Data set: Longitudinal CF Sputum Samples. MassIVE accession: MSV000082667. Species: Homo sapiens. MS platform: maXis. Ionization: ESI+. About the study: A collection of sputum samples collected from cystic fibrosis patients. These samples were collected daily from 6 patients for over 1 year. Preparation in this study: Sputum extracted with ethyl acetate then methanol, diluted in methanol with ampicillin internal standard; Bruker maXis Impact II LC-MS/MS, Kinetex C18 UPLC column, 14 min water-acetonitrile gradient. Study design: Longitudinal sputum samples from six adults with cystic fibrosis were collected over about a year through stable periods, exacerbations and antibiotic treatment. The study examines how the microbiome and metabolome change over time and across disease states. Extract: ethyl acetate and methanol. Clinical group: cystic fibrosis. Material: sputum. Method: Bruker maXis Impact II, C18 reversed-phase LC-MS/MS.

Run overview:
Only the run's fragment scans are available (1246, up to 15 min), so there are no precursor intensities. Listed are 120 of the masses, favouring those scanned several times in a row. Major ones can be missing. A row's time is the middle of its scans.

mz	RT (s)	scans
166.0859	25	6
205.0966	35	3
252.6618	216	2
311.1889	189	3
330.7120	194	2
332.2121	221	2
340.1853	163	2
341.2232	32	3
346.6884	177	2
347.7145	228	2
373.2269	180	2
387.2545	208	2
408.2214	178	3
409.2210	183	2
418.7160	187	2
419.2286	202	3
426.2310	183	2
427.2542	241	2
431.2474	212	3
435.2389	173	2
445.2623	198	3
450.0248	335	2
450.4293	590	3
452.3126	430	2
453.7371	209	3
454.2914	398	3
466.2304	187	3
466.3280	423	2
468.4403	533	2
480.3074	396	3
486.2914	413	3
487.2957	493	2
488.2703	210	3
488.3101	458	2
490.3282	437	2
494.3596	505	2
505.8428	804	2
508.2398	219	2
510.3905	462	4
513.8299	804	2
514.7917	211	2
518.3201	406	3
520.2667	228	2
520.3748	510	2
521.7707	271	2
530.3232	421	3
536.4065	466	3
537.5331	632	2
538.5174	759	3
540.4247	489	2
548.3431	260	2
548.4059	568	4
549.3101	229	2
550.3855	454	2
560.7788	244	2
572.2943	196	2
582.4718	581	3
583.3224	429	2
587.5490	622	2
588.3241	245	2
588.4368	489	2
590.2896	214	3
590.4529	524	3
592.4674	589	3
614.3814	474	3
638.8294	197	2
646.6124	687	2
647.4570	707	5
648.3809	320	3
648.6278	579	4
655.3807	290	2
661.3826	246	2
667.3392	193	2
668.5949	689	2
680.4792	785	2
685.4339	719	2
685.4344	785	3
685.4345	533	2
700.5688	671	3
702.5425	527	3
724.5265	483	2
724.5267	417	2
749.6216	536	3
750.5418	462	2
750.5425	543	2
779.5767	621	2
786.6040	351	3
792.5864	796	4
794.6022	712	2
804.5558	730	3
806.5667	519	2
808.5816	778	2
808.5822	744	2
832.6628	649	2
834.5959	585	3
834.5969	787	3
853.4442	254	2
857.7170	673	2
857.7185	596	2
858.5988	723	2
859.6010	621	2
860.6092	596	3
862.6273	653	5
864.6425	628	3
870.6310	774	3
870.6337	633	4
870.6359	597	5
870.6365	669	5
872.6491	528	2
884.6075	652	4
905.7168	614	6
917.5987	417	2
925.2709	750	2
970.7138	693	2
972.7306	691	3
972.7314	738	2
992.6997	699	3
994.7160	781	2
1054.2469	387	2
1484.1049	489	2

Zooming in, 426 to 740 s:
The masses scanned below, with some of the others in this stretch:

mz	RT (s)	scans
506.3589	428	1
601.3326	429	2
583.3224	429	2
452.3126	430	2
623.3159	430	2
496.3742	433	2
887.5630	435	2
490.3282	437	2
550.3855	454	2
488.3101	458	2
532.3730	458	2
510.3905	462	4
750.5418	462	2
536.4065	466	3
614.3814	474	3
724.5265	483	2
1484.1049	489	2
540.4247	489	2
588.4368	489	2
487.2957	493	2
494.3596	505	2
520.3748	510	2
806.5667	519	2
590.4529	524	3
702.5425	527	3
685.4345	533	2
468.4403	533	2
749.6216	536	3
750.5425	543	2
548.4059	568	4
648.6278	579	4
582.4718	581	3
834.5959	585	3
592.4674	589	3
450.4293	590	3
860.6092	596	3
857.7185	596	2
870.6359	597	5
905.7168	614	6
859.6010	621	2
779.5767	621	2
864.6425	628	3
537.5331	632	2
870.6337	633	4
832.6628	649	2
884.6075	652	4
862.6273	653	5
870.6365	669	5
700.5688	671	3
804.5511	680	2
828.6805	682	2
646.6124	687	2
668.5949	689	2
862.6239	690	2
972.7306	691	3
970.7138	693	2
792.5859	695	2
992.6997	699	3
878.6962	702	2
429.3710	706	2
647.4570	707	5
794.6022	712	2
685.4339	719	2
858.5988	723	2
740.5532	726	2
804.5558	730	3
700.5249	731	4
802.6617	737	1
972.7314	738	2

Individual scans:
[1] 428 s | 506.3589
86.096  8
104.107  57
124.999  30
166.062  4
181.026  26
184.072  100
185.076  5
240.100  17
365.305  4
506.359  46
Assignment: The ion is C26H53NO6P+. Estimated probability 1.00. Likely class: Glycerophospholipids.
Peaks: 506.359 C26H53NO6P+ (precursor); 240.100 C8H19NO5P+; 181.026 C5H10O5P+; 124.999 C2H6O4P+; 104.107 C5H14NO+; 86.096 C5H12N+

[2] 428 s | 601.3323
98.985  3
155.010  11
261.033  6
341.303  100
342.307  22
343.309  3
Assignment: A weak lead: LPI 18:0, C27H53O12P, [M+H]+. Another ion of the same compound would help confirm this. Estimated probability 0.59.
Peaks: 341.303 C21H41O3+; 155.010 C3H8O5P+

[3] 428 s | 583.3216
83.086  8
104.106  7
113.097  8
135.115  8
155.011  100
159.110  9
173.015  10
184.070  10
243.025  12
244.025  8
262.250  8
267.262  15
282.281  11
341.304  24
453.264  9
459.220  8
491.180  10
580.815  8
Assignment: Ion formula probably C27H52O11P+. A better scan would help confirm this. Estimated probability 0.72.
Peaks: 341.304 C21H41O3+; 243.025 C6H12O8P+; 155.011 C3H8O5P+; 113.097 C7H13O+; 83.086 C6H11+

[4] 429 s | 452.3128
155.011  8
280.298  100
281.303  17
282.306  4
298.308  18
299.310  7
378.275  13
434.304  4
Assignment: Ion formula probably C22H47NO6P+. A better scan would help confirm this. Estimated probability 0.87.
Peaks: 378.275 C19H41NO4P+ (C3H6O2 lost); 280.298 C19H38N+ (C3H9O6P lost); 155.011 C3H8O5P+

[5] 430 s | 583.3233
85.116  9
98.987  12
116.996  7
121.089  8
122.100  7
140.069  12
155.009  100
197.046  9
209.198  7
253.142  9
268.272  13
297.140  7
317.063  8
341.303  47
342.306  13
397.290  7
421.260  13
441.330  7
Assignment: Ion formula probably C27H52O11P+. A better scan would help confirm this. Estimated probability 0.84.
Peaks: 341.303 C21H41O3+; 317.063 C9H18O10P+; 253.142 C14H21O4+; 155.009 C3H8O5P+

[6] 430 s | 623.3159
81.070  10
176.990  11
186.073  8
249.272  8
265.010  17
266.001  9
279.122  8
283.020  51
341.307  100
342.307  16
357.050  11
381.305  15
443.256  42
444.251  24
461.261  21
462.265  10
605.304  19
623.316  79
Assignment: Elutes with scan 2, and the two masses fit one molecule, C27H53O12P, as [M+H]+ there and [M+Na]+ here. So this ion is probably C27H53NaO12P+.

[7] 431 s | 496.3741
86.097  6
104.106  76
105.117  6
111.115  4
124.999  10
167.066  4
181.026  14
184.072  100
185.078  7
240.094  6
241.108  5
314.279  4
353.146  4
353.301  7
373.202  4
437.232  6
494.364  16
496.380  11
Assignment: Likely the lipid LPC O-17:0 (C25H54NO6P, [M+H]+). Estimated probability 0.72.
Peaks: 496.380 C25H55NO6P+ (precursor); 181.026 C5H10O5P+; 124.999 C2H6O4P+; 104.106 C5H14NO+; 86.097 C5H12N+

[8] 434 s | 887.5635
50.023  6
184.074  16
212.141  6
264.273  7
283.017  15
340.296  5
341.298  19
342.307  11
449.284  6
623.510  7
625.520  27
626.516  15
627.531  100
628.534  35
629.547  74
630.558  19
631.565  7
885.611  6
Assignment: A weak lead: PI 38:4, C47H83O13P, [M+H]+. Estimated probability 0.52.
Peaks: 631.565 C41H75O4+; 630.558 C41H74O4+•; 629.547 C41H73O4+; 627.531 C41H71O4+; 449.284 C33H37O+

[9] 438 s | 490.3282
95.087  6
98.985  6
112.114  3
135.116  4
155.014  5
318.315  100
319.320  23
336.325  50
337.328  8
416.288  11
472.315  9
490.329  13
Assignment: A weak lead: LPE O-20:3, C25H48NO6P, [M+H]+. A better scan would help confirm this. Estimated probability 0.69.
Peaks: 490.329 C25H49NO6P+ (precursor); 336.325 C22H42NO+ (C3H7O5P lost); 318.315 C22H40N+ (C3H9O6P lost)

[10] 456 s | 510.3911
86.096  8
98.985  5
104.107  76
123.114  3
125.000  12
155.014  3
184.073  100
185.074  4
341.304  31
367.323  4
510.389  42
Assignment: Likely the lipid LPC O-18:0 (C26H56NO6P, [M+H]+). Estimated probability 0.74.
Peaks: 510.389 C26H57NO6P+ (precursor); 341.304 C21H41O3+; 125.000 C2H6O4P+; 104.107 C5H14NO+; 86.096 C5H12N+

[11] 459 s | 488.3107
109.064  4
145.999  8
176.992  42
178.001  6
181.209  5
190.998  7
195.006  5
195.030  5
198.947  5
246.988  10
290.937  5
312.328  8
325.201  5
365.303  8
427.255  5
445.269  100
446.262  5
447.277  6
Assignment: A weak lead: LPE O-18:1, C23H48NO6P, [M+Na]+. Estimated probability 0.67.
Peaks: 446.262 C20H42NNaO6P+ (C3H6 lost); 445.269 C21H43NaO6P+ (C2H5N lost); 427.255 C21H41NaO5P+ (C2H7NO lost); 365.303 C21H42NaO3+ (C2H6NO3P lost); 176.992 C3H7NaO5P+; 145.999 C4H5NO3P+; 109.064 C7H9O+

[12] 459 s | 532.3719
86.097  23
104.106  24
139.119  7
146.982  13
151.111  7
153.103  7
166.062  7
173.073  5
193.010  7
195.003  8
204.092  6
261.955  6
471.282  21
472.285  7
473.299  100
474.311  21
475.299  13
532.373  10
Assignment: Elutes with scan 10, and together they fit one molecule, C26H56NO6P, as [M+H]+ there and [M+Na]+ here. A weak lead: LPC O-18:0, C26H56NO6P, [M+Na]+. Estimated probability 0.58.
Peaks: 532.373 C26H56NNaO6P+ (precursor); 473.299 C23H47NaO6P+ (C3H9N lost); 195.003 C3H9NaO6P+; 151.111 C10H15O+; 146.982 C2H5NaO4P+; 104.106 C5H14NO+

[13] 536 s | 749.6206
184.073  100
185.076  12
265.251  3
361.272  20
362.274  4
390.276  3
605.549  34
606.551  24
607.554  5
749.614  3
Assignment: A weak lead: PC O-34:0, C42H86NO7P, [M+H]+. What was isolated is the M+1 isotope of that ion. Estimated probability 0.63.

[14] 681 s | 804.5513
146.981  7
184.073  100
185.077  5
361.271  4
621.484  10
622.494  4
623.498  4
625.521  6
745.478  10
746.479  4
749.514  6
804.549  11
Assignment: [M+H]+ of PC 38:7, C46H78NO8P. Estimated probability 0.93.
Peaks: 804.549 C46H79NO8P+ (precursor); 745.478 C43H70O8P+ (C3H9N lost)

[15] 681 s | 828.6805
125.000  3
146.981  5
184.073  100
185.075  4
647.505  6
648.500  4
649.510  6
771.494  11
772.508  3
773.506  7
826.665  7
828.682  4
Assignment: Likely formula C48H94NO7P ([M+H]+, ion C48H95NO7P+). Estimated probability 0.90.

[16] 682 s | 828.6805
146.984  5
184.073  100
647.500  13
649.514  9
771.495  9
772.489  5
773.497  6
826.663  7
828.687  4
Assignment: Likely formula C48H94NO7P ([M+H]+, ion C48H95NO7P+). Estimated probability 0.90.
Peaks: 828.687 C48H95NO7P+ (precursor); 649.514 C36H74O7P+ (C12H21N lost); 647.500 C36H72O7P+ (C12H23N lost); 146.984 C4H4O4P+

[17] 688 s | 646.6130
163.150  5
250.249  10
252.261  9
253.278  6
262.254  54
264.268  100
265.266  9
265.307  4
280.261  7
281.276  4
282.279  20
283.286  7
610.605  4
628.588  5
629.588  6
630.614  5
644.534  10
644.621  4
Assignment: ceramide; Cer 42:3;O2; C42H79NO3; [M+H]+. Only the total of carbons and double bonds is known.
Peaks: 282.279 C18H36NO+; 280.261 C18H34NO+; 264.268 C18H34N+

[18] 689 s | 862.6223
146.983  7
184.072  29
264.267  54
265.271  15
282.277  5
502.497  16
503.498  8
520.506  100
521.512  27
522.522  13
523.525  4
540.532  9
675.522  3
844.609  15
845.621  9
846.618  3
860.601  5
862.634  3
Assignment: Likely formula C46H87NO13 ([M+H]+, ion C46H88NO13+). Estimated probability 0.94.
Peaks: 844.609 C46H86NO12+ (H2O lost); 540.532 C34H70NO3+; 522.522 C34H68NO2+; 520.506 C34H66NO2+; 502.497 C34H64NO+; 264.267 C18H34N+

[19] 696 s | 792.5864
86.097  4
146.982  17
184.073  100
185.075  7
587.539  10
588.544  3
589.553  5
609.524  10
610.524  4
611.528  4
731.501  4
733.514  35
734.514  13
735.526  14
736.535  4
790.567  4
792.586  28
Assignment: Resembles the [M+Na]+ spectrum of PC 36:1 (m/z 810.5983); the precursor differs by -H2O. That gives C44H84NNaO7P+. The formula is firmer than the structure.
Peaks: 792.586 C44H84NNaO7P+ (precursor); 733.514 C41H75NaO7P+ (C3H9N lost); 609.524 C41H69O3+; 587.539 C39H71O3+; 146.982 C2H5NaO4P+

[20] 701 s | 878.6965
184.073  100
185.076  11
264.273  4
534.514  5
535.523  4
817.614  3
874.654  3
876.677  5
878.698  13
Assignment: Lipid: PC O-44:5 (C52H96NO7P, [M+H]+).

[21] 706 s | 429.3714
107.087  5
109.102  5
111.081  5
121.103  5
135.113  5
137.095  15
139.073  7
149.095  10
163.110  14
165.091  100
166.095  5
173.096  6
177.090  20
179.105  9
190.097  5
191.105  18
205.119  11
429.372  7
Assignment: The ion is C29H49O2+. Estimated probability 0.99.
Peaks: 429.372 C29H49O2+ (precursor); 191.105 C12H15O2+; 179.105 C11H15O2+; 177.090 C11H13O2+; 173.096 C12H13O+; 165.091 C10H13O2+; 163.110 C11H15O+; 149.095 C10H13O+; 137.095 C9H13O+; 109.102 C8H13+

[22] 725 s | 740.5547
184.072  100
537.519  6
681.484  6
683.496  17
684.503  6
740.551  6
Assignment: The ion is C40H80NNaO7P+. Estimated probability 0.93.
Peaks: 683.496 C37H73NaO7P+ (C3H7N lost)

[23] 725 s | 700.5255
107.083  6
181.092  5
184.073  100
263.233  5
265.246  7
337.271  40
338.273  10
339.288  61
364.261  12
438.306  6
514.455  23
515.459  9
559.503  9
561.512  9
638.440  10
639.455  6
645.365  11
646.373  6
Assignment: Ion formula probably C39H75NO7P+. Estimated probability 0.77.
Peaks: 339.288 C21H39O3+

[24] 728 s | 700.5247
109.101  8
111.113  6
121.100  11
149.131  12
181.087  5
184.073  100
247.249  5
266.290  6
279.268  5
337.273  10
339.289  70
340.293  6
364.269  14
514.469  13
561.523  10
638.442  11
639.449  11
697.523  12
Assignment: Ion formula probably C39H75NO7P+. Estimated probability 0.53. Likely class: Glycerophospholipids.
Peaks: 561.523 C37H69O3+ (C2H6NO4P lost); 339.289 C21H39O3+; 337.273 C21H37O3+; 279.268 C19H35O+; 121.100 C9H13+; 109.101 C8H13+

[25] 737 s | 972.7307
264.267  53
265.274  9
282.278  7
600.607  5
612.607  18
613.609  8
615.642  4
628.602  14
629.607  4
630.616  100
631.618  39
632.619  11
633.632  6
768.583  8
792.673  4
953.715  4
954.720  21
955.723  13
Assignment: Likely formula C54H101NO13 ([M+H]+, ion C54H102NO13+). Estimated probability 0.96.
Peaks: 954.720 C54H100NO12+ (H2O lost); 768.583 C40H82NO12+; 630.616 C42H80NO2+; 628.602 C42H78NO2+; 612.607 C42H78NO+; 600.607 C41H78NO+; 282.278 C18H36NO+; 264.267 C18H34N+

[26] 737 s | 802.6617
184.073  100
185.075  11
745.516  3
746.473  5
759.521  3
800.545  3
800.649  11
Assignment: Likely formula C46H92NO7P ([M+H]+, ion C46H93NO7P+). Estimated probability 0.92. Likely class: Glycerophospholipids.

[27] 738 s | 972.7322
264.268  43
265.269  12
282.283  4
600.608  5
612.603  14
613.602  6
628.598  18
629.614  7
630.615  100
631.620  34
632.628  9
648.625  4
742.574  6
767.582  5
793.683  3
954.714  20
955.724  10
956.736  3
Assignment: Likely formula C54H101NO13 ([M+H]+, ion C54H102NO13+). Estimated probability 0.96.
Peaks: 630.615 C42H80NO2+; 600.608 C41H78NO+; 264.268 C18H34N+

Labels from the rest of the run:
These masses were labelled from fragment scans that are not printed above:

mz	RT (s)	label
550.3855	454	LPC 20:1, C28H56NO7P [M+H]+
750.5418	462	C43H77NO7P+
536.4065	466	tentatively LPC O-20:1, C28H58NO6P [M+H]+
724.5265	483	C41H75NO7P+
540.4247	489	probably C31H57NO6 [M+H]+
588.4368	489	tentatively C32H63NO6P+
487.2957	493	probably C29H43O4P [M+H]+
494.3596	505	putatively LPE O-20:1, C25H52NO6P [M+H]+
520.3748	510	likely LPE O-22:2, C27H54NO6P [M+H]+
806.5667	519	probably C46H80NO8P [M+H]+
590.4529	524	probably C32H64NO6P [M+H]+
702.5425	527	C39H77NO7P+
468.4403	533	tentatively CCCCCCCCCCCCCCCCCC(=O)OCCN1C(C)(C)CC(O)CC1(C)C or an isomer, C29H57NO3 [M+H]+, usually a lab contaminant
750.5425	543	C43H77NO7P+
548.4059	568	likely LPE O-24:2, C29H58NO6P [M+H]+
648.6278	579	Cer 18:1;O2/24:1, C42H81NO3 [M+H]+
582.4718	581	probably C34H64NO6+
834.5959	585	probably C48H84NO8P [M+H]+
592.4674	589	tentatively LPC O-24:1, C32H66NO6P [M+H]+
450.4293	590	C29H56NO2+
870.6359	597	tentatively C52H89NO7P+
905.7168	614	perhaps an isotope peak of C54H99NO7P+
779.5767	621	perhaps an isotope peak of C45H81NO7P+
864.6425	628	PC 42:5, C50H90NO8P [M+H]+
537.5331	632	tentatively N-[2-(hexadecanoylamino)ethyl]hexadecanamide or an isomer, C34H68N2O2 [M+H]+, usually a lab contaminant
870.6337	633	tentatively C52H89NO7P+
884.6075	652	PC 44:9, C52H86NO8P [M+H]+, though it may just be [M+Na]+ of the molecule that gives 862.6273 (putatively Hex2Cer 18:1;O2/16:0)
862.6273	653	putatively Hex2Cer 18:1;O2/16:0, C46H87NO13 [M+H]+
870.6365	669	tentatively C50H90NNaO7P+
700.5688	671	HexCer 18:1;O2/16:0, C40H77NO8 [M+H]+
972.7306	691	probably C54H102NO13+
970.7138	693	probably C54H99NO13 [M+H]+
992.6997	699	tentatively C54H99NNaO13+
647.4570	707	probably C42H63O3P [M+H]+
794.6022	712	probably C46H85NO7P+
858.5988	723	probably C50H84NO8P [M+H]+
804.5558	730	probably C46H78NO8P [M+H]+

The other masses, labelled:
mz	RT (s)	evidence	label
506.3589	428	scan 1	C26H53NO6P+
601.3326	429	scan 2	tentatively LPI 18:0, C27H53O12P [M+H]+
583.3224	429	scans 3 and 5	tentatively C27H52O11P+
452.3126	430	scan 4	tentatively C22H47NO6P+
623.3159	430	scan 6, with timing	probably [M+Na]+ of the molecule that gives 601.3326 (tentatively LPI 18:0)
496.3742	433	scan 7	likely LPC O-17:0, C25H54NO6P [M+H]+
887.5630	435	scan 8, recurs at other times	tentatively PI 38:4, C47H83O13P [M+H]+ (perhaps background, or a peak's tail)
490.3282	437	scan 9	tentatively LPE O-20:3, C25H48NO6P [M+H]+
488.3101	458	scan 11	tentatively LPE O-18:1, C23H48NO6P [M+Na]+
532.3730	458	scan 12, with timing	probably [M+Na]+ of the molecule that gives 510.3905 (likely LPC O-18:0)
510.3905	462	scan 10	likely LPC O-18:0, C26H56NO6P [M+H]+
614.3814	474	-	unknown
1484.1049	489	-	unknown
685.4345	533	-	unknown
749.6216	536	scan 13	perhaps an isotope peak of C42H87NO7P+
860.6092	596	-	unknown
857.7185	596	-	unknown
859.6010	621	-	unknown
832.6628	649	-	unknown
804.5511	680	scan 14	PC 38:7, C46H78NO8P [M+H]+
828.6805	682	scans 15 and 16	probably C48H94NO7P [M+H]+
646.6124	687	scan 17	Cer 42:3;O2, C42H79NO3 [M+H]+
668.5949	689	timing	probably [M+Na]+ of the molecule that gives 646.6124 (Cer 42:3;O2)
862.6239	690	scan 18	probably C46H87NO13 [M+H]+
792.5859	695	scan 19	C44H84NNaO7P+
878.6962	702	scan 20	PC O-44:5, C52H96NO7P [M+H]+
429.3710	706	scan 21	C29H49O2+
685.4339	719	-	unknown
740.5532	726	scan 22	C40H80NNaO7P+
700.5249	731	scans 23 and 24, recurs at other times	tentatively C39H75NO7P+ (perhaps background, or a peak's tail)
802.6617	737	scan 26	probably C46H92NO7P [M+H]+
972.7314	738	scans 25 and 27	probably C54H101NO13 [M+H]+

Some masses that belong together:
- At 429 s, 2 masses probably come from one molecule, tentatively LPI 18:0 (C27H53O12P): 601.3326 [M+H]+ and 623.3159 [M+Na]+.
- At 462 s, 2 masses probably come from one molecule, likely LPC O-18:0 (C26H56NO6P): 510.3905 [M+H]+ and 532.3730 [M+Na]+.
- At 687 s, 2 masses probably come from one molecule, Cer 42:3;O2 (C42H79NO3): 646.6124 [M+H]+ and 668.5949 [M+Na]+.